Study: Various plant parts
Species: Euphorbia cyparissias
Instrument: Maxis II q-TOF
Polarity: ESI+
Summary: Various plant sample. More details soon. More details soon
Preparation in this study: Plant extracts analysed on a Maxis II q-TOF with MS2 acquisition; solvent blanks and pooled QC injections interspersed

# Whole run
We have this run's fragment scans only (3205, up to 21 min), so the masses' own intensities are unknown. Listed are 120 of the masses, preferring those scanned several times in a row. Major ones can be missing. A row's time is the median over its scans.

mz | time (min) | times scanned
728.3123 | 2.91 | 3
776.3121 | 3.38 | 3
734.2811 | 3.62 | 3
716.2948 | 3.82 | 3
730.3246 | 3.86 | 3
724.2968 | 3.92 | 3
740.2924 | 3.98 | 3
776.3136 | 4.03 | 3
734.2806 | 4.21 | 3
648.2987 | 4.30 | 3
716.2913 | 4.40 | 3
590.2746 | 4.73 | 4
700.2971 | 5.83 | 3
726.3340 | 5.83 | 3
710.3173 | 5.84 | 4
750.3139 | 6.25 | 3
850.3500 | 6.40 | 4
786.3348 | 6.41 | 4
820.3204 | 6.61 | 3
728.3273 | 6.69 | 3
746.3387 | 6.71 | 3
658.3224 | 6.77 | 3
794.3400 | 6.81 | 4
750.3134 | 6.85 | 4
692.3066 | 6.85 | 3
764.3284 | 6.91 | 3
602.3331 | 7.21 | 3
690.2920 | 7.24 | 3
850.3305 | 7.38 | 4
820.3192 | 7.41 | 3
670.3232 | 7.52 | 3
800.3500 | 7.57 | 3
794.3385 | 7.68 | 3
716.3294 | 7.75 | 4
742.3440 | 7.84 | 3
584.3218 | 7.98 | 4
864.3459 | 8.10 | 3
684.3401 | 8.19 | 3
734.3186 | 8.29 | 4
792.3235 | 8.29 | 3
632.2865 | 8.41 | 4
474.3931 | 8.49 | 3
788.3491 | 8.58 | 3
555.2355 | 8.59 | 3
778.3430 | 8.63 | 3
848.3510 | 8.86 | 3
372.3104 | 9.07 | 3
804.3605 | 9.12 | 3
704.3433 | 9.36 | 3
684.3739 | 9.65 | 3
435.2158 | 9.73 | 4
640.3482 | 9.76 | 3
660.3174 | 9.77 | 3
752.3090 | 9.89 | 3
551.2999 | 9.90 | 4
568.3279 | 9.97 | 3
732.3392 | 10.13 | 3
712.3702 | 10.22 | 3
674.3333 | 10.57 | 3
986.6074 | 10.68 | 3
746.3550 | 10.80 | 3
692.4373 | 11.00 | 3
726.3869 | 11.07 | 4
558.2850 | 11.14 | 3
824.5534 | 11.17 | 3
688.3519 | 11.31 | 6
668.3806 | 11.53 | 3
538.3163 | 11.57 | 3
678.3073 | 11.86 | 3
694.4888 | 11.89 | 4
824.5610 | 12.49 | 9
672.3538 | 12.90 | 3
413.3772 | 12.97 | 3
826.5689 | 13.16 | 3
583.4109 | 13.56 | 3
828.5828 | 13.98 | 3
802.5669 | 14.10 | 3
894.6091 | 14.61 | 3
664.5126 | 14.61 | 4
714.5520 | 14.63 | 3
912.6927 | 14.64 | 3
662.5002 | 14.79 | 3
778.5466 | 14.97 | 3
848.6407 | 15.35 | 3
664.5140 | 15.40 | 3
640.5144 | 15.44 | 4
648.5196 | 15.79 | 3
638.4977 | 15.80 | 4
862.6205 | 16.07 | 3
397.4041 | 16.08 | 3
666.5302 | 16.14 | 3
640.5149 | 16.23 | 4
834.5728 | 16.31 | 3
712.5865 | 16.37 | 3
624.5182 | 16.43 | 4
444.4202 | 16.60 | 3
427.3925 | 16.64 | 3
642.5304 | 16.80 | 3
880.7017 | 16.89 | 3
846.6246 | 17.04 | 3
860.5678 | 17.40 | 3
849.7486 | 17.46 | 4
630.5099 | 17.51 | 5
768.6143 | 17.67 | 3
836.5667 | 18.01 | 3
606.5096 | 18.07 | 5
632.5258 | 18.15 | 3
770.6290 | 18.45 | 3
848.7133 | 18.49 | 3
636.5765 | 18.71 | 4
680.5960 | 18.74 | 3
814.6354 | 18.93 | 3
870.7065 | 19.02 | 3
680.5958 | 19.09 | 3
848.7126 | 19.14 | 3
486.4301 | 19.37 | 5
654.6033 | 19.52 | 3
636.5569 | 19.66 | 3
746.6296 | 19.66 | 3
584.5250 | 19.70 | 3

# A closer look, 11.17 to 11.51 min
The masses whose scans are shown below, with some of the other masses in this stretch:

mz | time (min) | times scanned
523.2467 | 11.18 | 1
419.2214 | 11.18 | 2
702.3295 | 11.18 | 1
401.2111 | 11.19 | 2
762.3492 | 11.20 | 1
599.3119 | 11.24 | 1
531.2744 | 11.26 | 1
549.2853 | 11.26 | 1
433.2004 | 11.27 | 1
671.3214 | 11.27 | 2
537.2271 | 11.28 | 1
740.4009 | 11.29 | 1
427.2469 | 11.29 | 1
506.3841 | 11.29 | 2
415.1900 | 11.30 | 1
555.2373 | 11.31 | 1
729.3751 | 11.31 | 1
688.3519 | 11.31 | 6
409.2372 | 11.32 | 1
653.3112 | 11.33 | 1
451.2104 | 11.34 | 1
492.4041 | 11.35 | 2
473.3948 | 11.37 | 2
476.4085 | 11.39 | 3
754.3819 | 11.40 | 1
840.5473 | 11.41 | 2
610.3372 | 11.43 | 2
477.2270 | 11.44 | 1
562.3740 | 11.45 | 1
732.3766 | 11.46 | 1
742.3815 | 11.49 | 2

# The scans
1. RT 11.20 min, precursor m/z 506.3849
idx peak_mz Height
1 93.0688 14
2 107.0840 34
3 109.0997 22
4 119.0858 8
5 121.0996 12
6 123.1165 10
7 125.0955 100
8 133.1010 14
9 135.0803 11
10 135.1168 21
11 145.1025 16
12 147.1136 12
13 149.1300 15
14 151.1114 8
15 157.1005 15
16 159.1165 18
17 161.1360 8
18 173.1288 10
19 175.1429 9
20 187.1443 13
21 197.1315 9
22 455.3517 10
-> Ion formula probably C30H52NO5+. This scan alone may not settle the call. Estimated probability 0.88.
Annotated peaks:
93.0688 C7H9+
119.0858 C9H11+
123.1165 C9H15+
125.0955 C8H13O+
133.1010 C10H13+
135.0803 C9H11O+
135.1168 C10H15+
151.1114 C10H15O+
157.1005 C12H13+
159.1165 C12H15+
197.1315 C15H17+

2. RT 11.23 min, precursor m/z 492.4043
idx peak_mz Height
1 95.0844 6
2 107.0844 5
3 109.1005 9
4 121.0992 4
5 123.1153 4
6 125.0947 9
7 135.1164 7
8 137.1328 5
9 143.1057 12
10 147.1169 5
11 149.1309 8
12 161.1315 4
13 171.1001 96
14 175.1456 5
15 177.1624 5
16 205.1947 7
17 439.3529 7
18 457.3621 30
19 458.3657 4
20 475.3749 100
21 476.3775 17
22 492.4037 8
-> Likely formula C30H50O4 ([M+NH4]+, ion C30H54NO4+).

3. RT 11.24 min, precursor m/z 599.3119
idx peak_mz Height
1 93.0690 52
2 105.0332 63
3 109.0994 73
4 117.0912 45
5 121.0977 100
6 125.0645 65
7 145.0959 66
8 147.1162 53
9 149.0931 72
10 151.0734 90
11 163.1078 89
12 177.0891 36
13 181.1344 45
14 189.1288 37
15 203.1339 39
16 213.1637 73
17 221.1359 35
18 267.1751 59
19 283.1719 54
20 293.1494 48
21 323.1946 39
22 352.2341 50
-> The ion is C36H43N2O6+. This ion alone may not settle the call. Estimated probability 0.94.
Annotated peaks:
93.0690 C7H9+
105.0332 C7H5O+
117.0912 C6H13O2+
121.0977 C4H13N2O2+
147.1162 C11H15+
149.0931 C5H13N2O3+
163.1078 C6H15N2O3+
181.1344 C10H17N2O+
189.1288 C13H17O+
213.1637 C16H21+
267.1751 C19H23O+
293.1494 C15H21N2O4+
323.1946 C17H27N2O4+
352.2341 C19H32N2O4+•

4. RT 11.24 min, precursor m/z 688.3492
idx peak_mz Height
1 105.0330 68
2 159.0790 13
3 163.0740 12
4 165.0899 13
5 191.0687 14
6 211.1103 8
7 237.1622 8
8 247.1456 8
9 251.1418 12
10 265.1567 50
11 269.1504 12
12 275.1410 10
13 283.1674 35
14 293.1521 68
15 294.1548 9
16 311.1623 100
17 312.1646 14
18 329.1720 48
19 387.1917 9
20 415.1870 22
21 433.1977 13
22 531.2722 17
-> The ion is C40H50NO9+. Estimated probability 0.99. Class: Prenol lipids.
Annotated peaks:
105.0330 C7H5O+
165.0899 C10H13O2+
191.0687 C11H11O3+
211.1103 C15H15O+
237.1622 C18H21+
251.1418 C18H19O+
265.1567 C19H21O+
275.1410 C20H19O+
283.1674 C19H23O2+
293.1521 C20H21O2+
311.1623 C20H23O3+
415.1870 C19H29NO9+•
433.1977 C27H29O5+
531.2722 C33H39O6+

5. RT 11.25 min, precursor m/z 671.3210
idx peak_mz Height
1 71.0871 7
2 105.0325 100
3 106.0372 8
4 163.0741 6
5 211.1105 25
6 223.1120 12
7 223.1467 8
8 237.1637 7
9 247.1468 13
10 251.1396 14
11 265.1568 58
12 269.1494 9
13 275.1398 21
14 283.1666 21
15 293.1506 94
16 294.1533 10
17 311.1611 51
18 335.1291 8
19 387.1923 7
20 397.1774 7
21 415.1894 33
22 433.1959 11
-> Likely formula C40H46O9 ([M+H]+, ion C40H47O9+). Estimated probability 0.76. Class: Prenol lipids.
Annotated peaks:
105.0325 C7H5O+
163.0741 C10H11O2+
211.1105 C15H15O+
223.1120 C16H15O+
223.1467 C17H19+
237.1637 C18H21+
247.1468 C19H19+
265.1568 C19H21O+
335.1291 C21H19O4+
397.1774 C27H25O3+
415.1894 C27H27O4+
Ranked candidates for C40H46O9 [M+H]+:
CC1=CC2C(=O)C3(C=C(C)C(OC(=O)c4ccccc4)C3(O)C1O)C(C)CC1(OC(=O)C(C)C(C)C)C2C1(C)COC(=O)c1ccccc1 (in silico) 8%
CC1=CC2C(=O)C3(C=C(C)C(OC(=O)C(C)C(C)C)C3(O)C1O)C(C)CC1(OC(=O)c3ccccc3)C2C1(C)COC(=O)c1ccccc1 5%
other 87%

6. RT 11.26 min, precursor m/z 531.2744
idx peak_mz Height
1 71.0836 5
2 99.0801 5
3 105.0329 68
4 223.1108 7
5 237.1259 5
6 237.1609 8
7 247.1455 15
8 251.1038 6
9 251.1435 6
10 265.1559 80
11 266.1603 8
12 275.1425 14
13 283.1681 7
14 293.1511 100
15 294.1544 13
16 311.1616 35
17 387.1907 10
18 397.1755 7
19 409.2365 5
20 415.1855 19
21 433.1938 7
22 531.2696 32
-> Ion formula probably C33H39O6+. This ion alone may not settle the call.

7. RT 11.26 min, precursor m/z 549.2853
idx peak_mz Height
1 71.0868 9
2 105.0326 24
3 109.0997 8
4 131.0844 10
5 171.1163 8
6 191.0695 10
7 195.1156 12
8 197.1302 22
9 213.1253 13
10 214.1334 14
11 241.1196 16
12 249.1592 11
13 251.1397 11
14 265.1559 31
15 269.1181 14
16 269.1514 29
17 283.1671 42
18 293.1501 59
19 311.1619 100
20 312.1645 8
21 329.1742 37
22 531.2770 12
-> The ion is C33H41O7+. Estimated probability 0.94. Class: Prenol lipids.
Annotated peaks:
71.0868 C5H11+
105.0326 C7H5O+
131.0844 C10H11+
171.1163 C13H15+
191.0695 C11H11O3+
195.1156 C15H15+
269.1181 C17H17O3+
269.1514 C18H21O2+
283.1671 C19H23O2+
311.1619 C20H23O3+
329.1742 C20H25O4+
531.2770 C33H39O6+

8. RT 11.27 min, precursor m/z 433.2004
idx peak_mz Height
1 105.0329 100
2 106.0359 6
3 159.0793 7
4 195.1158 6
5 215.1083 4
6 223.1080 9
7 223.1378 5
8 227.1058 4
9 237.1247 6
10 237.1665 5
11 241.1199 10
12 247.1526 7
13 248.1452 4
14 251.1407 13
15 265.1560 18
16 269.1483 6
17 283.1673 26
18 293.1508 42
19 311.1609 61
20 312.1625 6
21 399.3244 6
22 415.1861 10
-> The ion is C27H29O5+. This scan alone may not settle the call.

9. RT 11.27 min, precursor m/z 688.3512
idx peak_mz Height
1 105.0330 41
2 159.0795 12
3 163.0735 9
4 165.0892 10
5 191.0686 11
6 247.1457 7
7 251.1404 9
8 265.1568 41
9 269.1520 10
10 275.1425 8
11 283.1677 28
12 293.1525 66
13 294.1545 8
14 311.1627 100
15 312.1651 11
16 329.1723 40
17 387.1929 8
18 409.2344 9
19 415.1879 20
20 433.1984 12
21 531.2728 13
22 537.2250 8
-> Appears at about the same time as scan 5, and together they fit one molecule, C40H46O9, as [M+H]+ there and [M+NH4]+ here. The ion is then C40H50NO9+.
Annotated peaks:
105.0330 C7H5O+
159.0795 C11H11O+
265.1568 C19H21O+
269.1520 C18H21O2+
275.1425 C20H19O+
283.1677 C19H23O2+
293.1525 C20H21O2+
311.1627 C20H23O3+
329.1723 C20H25O4+
387.1929 C26H27O3+
409.2344 C26H33O4+
415.1879 C27H27O4+
433.1984 C27H29O5+
531.2728 C33H39O6+
Ranked candidates for C40H46O9 [M+NH4]+:
CC1=CC2C(=O)C3(C=C(C)C(OC(=O)c4ccccc4)C3(O)C1O)C(C)CC1(OC(=O)C(C)C(C)C)C2C1(C)COC(=O)c1ccccc1 (in silico) 7%
CC1=CC2C(=O)C3(C=C(C)C(OC(=O)C(C)C(C)C)C3(O)C1O)C(C)CC1(OC(=O)c3ccccc3)C2C1(C)COC(=O)c1ccccc1 6%
other 87%

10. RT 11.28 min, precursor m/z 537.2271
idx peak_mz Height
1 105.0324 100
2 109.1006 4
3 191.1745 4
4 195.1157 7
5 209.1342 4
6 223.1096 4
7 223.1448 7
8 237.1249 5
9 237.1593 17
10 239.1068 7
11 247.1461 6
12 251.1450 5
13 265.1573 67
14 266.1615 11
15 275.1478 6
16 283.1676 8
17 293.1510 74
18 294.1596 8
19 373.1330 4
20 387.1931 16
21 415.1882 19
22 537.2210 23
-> Ion formula probably C34H33O6+. Estimated probability 0.58.
Annotated peaks:
105.0324 C7H5O+
109.1006 C8H13+
195.1157 C15H15+
239.1068 C16H15O2+
247.1461 C19H19+
251.1450 C18H19O+
265.1573 C19H21O+
283.1676 C19H23O2+
387.1931 C26H27O3+
415.1882 C27H27O4+
537.2210 C34H33O6+ (precursor)

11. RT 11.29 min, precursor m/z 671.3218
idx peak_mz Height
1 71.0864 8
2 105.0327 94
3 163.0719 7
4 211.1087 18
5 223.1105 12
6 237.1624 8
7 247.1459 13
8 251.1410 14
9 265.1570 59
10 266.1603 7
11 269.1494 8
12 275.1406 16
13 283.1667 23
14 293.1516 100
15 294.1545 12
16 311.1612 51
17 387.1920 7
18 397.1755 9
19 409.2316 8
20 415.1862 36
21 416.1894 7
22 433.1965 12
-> The ion is C40H47O9+. This ion alone may not settle the call. Estimated probability 0.94.
Annotated peaks:
71.0864 C5H11+
105.0327 C7H5O+
223.1105 C16H15O+
237.1624 C18H21+
265.1570 C19H21O+
293.1516 C20H21O2+

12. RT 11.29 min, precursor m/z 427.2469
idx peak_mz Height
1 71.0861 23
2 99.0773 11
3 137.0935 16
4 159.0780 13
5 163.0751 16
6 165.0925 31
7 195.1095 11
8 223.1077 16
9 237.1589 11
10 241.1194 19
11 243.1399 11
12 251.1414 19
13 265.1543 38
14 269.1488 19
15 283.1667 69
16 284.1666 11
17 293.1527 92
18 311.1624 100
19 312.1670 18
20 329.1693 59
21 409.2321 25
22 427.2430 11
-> Small ions: 71.0861 C5H11+.

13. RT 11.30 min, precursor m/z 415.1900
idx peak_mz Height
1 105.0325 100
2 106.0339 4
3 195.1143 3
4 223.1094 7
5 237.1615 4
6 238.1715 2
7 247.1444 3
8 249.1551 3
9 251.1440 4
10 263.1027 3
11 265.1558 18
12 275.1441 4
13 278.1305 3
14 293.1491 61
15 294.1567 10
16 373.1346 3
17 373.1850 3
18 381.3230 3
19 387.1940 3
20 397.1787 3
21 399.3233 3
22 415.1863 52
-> Tentative formulas, best first: C19H31N2O6S+, score 0.20.

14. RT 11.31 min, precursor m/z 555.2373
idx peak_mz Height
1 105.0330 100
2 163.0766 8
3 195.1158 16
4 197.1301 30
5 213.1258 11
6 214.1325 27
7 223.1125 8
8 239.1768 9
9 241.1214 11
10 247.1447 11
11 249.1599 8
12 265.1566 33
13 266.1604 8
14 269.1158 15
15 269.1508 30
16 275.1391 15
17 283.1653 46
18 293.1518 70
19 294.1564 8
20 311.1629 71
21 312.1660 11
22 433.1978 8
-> The ion is C34H35O7+. Estimated probability 0.91. Class: Prenol lipids.
Annotated peaks:
105.0330 C7H5O+
163.0766 C10H11O2+
195.1158 C15H15+
213.1258 C15H17O+
223.1125 C16H15O+
241.1214 C16H17O2+
265.1566 C19H21O+
269.1158 C17H17O3+
293.1518 C20H21O2+
311.1629 C20H23O3+
433.1978 C27H29O5+

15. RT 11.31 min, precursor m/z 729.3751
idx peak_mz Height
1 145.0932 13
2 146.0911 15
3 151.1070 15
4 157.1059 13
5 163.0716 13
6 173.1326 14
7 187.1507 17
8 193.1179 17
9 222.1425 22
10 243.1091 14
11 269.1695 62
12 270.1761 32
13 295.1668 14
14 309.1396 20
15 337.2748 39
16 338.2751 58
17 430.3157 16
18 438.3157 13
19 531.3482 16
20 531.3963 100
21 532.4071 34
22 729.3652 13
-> The ion is C42H53N2O9+. This ion alone may not settle the call. Estimated probability 0.90.
Annotated peaks:
151.1070 C5H15N2O3+
163.0716 C5H11N2O4+
173.1326 C13H17+
193.1179 C7H17N2O4+
243.1091 C8H19O8+
269.1695 C10H25N2O6+
295.1668 C15H23N2O4+
309.1396 C22H17N2+
337.2748 C21H37O3+
438.3157 C32H40N+
531.3482 C35H47O4+
532.4071 C40H52+•

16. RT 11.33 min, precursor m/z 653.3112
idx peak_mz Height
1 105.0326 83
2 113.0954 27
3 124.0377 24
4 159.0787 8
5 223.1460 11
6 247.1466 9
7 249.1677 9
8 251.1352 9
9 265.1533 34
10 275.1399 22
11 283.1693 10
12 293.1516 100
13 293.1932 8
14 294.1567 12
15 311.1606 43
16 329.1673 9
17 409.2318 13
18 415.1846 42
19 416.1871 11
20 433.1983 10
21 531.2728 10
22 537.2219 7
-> Ion formula probably C40H45O8+. Estimated probability 0.81. Class: Prenol lipids.
Annotated peaks:
105.0326 C7H5O+
113.0954 C7H13O+
247.1466 C19H19+
249.1677 C12H25O5+
283.1693 C19H23O2+
293.1516 C20H21O2+
433.1983 C27H29O5+
531.2728 C33H39O6+

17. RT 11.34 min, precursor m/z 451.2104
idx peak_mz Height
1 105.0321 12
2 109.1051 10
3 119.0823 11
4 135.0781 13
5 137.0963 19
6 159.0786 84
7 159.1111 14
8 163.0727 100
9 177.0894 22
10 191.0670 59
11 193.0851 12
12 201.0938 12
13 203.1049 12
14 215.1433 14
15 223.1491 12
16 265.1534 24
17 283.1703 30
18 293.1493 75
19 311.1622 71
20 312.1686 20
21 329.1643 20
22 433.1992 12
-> Losses from the precursor: H2O to 433.1992.

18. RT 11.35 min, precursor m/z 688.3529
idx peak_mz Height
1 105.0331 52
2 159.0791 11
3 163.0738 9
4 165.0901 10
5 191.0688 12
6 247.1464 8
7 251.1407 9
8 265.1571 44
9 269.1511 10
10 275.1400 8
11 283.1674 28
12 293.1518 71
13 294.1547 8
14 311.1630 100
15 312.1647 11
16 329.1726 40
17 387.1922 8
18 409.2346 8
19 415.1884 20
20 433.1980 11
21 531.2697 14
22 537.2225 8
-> Elutes with scan 5, and together they fit one molecule, C40H46O9, as [M+H]+ there and [M+NH4]+ here. The ion is then C40H50NO9+.
Annotated peaks:
105.0331 C7H5O+
165.0901 C10H13O2+
191.0688 C11H11O3+
247.1464 C19H19+
265.1571 C19H21O+
283.1674 C19H23O2+
293.1518 C20H21O2+
311.1630 C20H23O3+
329.1726 C20H25O4+
409.2346 C26H33O4+
415.1884 C27H27O4+
433.1980 C27H29O5+
Ranked candidates for C40H46O9 [M+NH4]+:
CC1=CC2C(=O)C3(C=C(C)C(OC(=O)c4ccccc4)C3(O)C1O)C(C)CC1(OC(=O)C(C)C(C)C)C2C1(C)COC(=O)c1ccccc1 (in silico) 7%
CC1=CC2C(=O)C3(C=C(C)C(OC(=O)C(C)C(C)C)C3(O)C1O)C(C)CC1(OC(=O)c3ccccc3)C2C1(C)COC(=O)c1ccccc1 6%
other 87%

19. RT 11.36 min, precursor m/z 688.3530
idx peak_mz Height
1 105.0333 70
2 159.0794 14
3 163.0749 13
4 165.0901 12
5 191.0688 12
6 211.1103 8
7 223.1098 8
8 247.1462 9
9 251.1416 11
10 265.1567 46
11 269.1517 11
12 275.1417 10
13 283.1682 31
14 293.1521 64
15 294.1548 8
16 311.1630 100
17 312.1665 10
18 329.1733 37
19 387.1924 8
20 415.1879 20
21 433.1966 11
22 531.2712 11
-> Comes out with scan 5, and the two masses fit one molecule, C40H46O9, as [M+H]+ there and [M+NH4]+ here. The ion is then C40H50NO9+.
Annotated peaks:
105.0333 C7H5O+
159.0794 C11H11O+
163.0749 C10H11O2+
165.0901 C10H13O2+
191.0688 C11H11O3+
211.1103 C15H15O+
247.1462 C19H19+
251.1416 C18H19O+
265.1567 C19H21O+
269.1517 C18H21O2+
275.1417 C20H19O+
283.1682 C19H23O2+
293.1521 C20H21O2+
311.1630 C20H23O3+
329.1733 C20H25O4+
387.1924 C26H27O3+
415.1879 C27H27O4+
531.2712 C33H39O6+
Ranked candidates for C40H46O9 [M+NH4]+:
CC1=CC2C(=O)C3(C=C(C)C(OC(=O)c4ccccc4)C3(O)C1O)C(C)CC1(OC(=O)C(C)C(C)C)C2C1(C)COC(=O)c1ccccc1 (in silico) 7%
CC1=CC2C(=O)C3(C=C(C)C(OC(=O)C(C)C(C)C)C3(O)C1O)C(C)CC1(OC(=O)c3ccccc3)C2C1(C)COC(=O)c1ccccc1 6%
other 87%

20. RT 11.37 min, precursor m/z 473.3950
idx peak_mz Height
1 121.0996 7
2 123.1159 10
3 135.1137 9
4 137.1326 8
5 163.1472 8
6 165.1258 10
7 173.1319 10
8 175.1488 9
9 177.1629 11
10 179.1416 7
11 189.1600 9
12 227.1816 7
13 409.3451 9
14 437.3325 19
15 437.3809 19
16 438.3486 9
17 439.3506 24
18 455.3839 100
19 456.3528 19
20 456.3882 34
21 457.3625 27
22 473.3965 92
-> Ion formula probably C31H53O3+. This scan alone may not settle the call.

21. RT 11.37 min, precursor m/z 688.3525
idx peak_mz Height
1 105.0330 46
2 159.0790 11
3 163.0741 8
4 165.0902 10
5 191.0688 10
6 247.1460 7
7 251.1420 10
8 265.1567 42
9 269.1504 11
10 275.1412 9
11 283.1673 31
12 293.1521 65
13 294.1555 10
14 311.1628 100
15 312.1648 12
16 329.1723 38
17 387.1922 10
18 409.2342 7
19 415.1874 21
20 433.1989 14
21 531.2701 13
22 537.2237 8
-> Comes out with scan 5, and together they fit one molecule, C40H46O9, as [M+H]+ there and [M+NH4]+ here. That would make the ion C40H50NO9+.
Annotated peaks:
105.0330 C7H5O+
163.0741 C10H11O2+
165.0902 C10H13O2+
191.0688 C11H11O3+
251.1420 C18H19O+
265.1567 C19H21O+
275.1412 C20H19O+
283.1673 C19H23O2+
293.1521 C20H21O2+
311.1628 C20H23O3+
329.1723 C20H25O4+
409.2342 C26H33O4+
415.1874 C27H27O4+
433.1989 C27H29O5+
531.2701 C33H39O6+
Ranked candidates for C40H46O9 [M+NH4]+:
CC1=CC2C(=O)C3(C=C(C)C(OC(=O)c4ccccc4)C3(O)C1O)C(C)CC1(OC(=O)C(C)C(C)C)C2C1(C)COC(=O)c1ccccc1 (in silico) 7%
CC1=CC2C(=O)C3(C=C(C)C(OC(=O)C(C)C(C)C)C3(O)C1O)C(C)CC1(OC(=O)c3ccccc3)C2C1(C)COC(=O)c1ccccc1 6%
other 87%

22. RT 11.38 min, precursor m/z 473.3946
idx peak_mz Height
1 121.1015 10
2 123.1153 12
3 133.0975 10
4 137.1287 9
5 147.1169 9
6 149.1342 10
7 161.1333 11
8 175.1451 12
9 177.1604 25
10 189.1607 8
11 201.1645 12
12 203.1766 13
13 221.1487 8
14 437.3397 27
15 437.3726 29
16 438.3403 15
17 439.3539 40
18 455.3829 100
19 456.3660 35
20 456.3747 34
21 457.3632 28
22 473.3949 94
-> Ion formula probably C26H53N2O5+. Estimated probability 0.58.
Annotated peaks:
121.1015 C9H13+
133.0975 C5H13N2O2+
147.1169 C11H15+
161.1333 C12H17+
175.1451 C8H19N2O2+
177.1604 C8H21N2O2+
189.1607 C9H21N2O2+
201.1645 C15H21+
203.1766 C10H23N2O2+
221.1487 C9H21N2O4+
437.3726 C26H49N2O3+
439.3539 C25H47N2O4+
455.3829 C26H51N2O4+
456.3660 C26H50NO5+
457.3632 C25H49N2O5+
473.3949 C26H53N2O5+ (precursor)

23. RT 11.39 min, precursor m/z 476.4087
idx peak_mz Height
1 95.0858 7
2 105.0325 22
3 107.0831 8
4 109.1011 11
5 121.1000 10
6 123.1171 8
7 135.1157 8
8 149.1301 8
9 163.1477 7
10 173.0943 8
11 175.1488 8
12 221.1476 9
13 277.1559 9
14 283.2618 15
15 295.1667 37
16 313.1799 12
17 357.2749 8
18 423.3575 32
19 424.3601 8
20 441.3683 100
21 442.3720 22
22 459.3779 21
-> The ion is C30H54NO3+. This scan alone may not settle the call.

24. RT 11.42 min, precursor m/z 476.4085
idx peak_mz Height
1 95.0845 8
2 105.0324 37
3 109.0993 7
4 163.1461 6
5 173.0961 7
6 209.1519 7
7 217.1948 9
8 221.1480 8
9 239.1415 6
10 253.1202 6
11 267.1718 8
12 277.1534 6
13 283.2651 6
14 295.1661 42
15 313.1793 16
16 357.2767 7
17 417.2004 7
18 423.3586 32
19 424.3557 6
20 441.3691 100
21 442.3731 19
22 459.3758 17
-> Likely formula C30H50O3 ([M+NH4]+, ion C30H54NO3+). Estimated probability 0.97.
Annotated peaks:
95.0845 C7H11+
105.0324 C7H5O+
173.0961 C12H13O+
217.1948 C16H25+
239.1415 C17H19O+
283.2651 C18H35O2+
424.3557 C29H46NO+
441.3691 C30H49O2+

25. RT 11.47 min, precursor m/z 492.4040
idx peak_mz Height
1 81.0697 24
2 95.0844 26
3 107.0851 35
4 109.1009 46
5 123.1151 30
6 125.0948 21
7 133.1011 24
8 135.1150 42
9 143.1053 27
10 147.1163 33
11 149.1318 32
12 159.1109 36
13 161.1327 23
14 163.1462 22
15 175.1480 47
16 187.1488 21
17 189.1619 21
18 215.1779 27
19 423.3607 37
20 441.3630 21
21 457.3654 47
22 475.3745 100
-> Ion formula probably C30H54NO4+. Estimated probability 0.60.
Annotated peaks:
81.0697 C6H9+
95.0844 C7H11+
107.0851 C8H11+
109.1009 C8H13+
133.1011 C10H13+
147.1163 C11H15+
149.1318 C11H17+
161.1327 C12H17+
175.1480 C13H19+
187.1488 C14H19+
215.1779 C16H23+
441.3630 C29H47NO2+•
457.3654 C30H49O3+
475.3745 C30H51O4+

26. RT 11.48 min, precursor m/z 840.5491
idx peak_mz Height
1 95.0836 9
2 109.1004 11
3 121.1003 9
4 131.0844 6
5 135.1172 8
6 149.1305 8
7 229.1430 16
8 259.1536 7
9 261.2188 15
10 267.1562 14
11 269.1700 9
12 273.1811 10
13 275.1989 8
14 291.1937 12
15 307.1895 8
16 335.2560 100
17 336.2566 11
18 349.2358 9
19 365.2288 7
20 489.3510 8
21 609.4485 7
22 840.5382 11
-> Ion formula probably C45H78NO13+. Estimated probability 0.56.
Annotated peaks:
109.1004 C8H13+
121.1003 C9H13+
131.0844 C10H11+
135.1172 C10H15+
229.1430 C12H21O4+
259.1536 C13H23O5+
275.1989 C18H27O2+
291.1937 C18H27O3+
307.1895 C18H27O4+
335.2560 C21H35O3+
349.2358 C21H33O4+
365.2288 C28H29+
840.5382 C45H78NO13+ (precursor)

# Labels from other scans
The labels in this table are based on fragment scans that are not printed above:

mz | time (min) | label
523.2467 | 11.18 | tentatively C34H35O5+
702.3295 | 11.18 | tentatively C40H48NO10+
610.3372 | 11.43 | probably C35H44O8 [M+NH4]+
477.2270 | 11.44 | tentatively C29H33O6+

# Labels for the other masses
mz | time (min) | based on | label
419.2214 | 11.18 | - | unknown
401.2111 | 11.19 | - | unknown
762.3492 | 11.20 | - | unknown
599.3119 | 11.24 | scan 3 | probably C36H43N2O6+
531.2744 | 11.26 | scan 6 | tentatively C33H39O6+
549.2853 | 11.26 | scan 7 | C33H41O7+
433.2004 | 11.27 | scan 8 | probably C27H29O5+
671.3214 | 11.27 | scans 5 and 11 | probably C40H46O9 [M+H]+
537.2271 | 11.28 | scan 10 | tentatively C34H33O6+
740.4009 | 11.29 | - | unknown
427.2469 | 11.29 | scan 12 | unknown
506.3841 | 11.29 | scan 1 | tentatively C30H52NO5+
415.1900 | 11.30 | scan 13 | unknown
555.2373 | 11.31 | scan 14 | C34H35O7+
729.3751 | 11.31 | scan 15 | probably C42H53N2O9+
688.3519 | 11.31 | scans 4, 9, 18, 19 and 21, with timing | probably [M+NH4]+ of the molecule that gives 671.3214 (C40H46O9)
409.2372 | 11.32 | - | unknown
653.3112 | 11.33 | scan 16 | tentatively C40H45O8+
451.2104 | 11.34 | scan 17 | unknown
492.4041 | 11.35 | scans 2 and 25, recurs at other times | probably C30H50O4 [M+NH4]+ (perhaps background, or a peak's tail)
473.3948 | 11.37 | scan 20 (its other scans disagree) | tentatively C31H53O3+
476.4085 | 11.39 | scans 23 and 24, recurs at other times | probably C30H50O3 [M+NH4]+ (perhaps background, or a peak's tail)
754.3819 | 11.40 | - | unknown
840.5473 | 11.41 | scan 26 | tentatively C45H78NO13+
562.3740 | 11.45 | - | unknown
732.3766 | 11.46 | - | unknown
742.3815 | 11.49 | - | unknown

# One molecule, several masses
- At 11.27 min, 2 masses probably come from one molecule, C40H46O9: 671.3214 [M+H]+ and 688.3519 [M+NH4]+.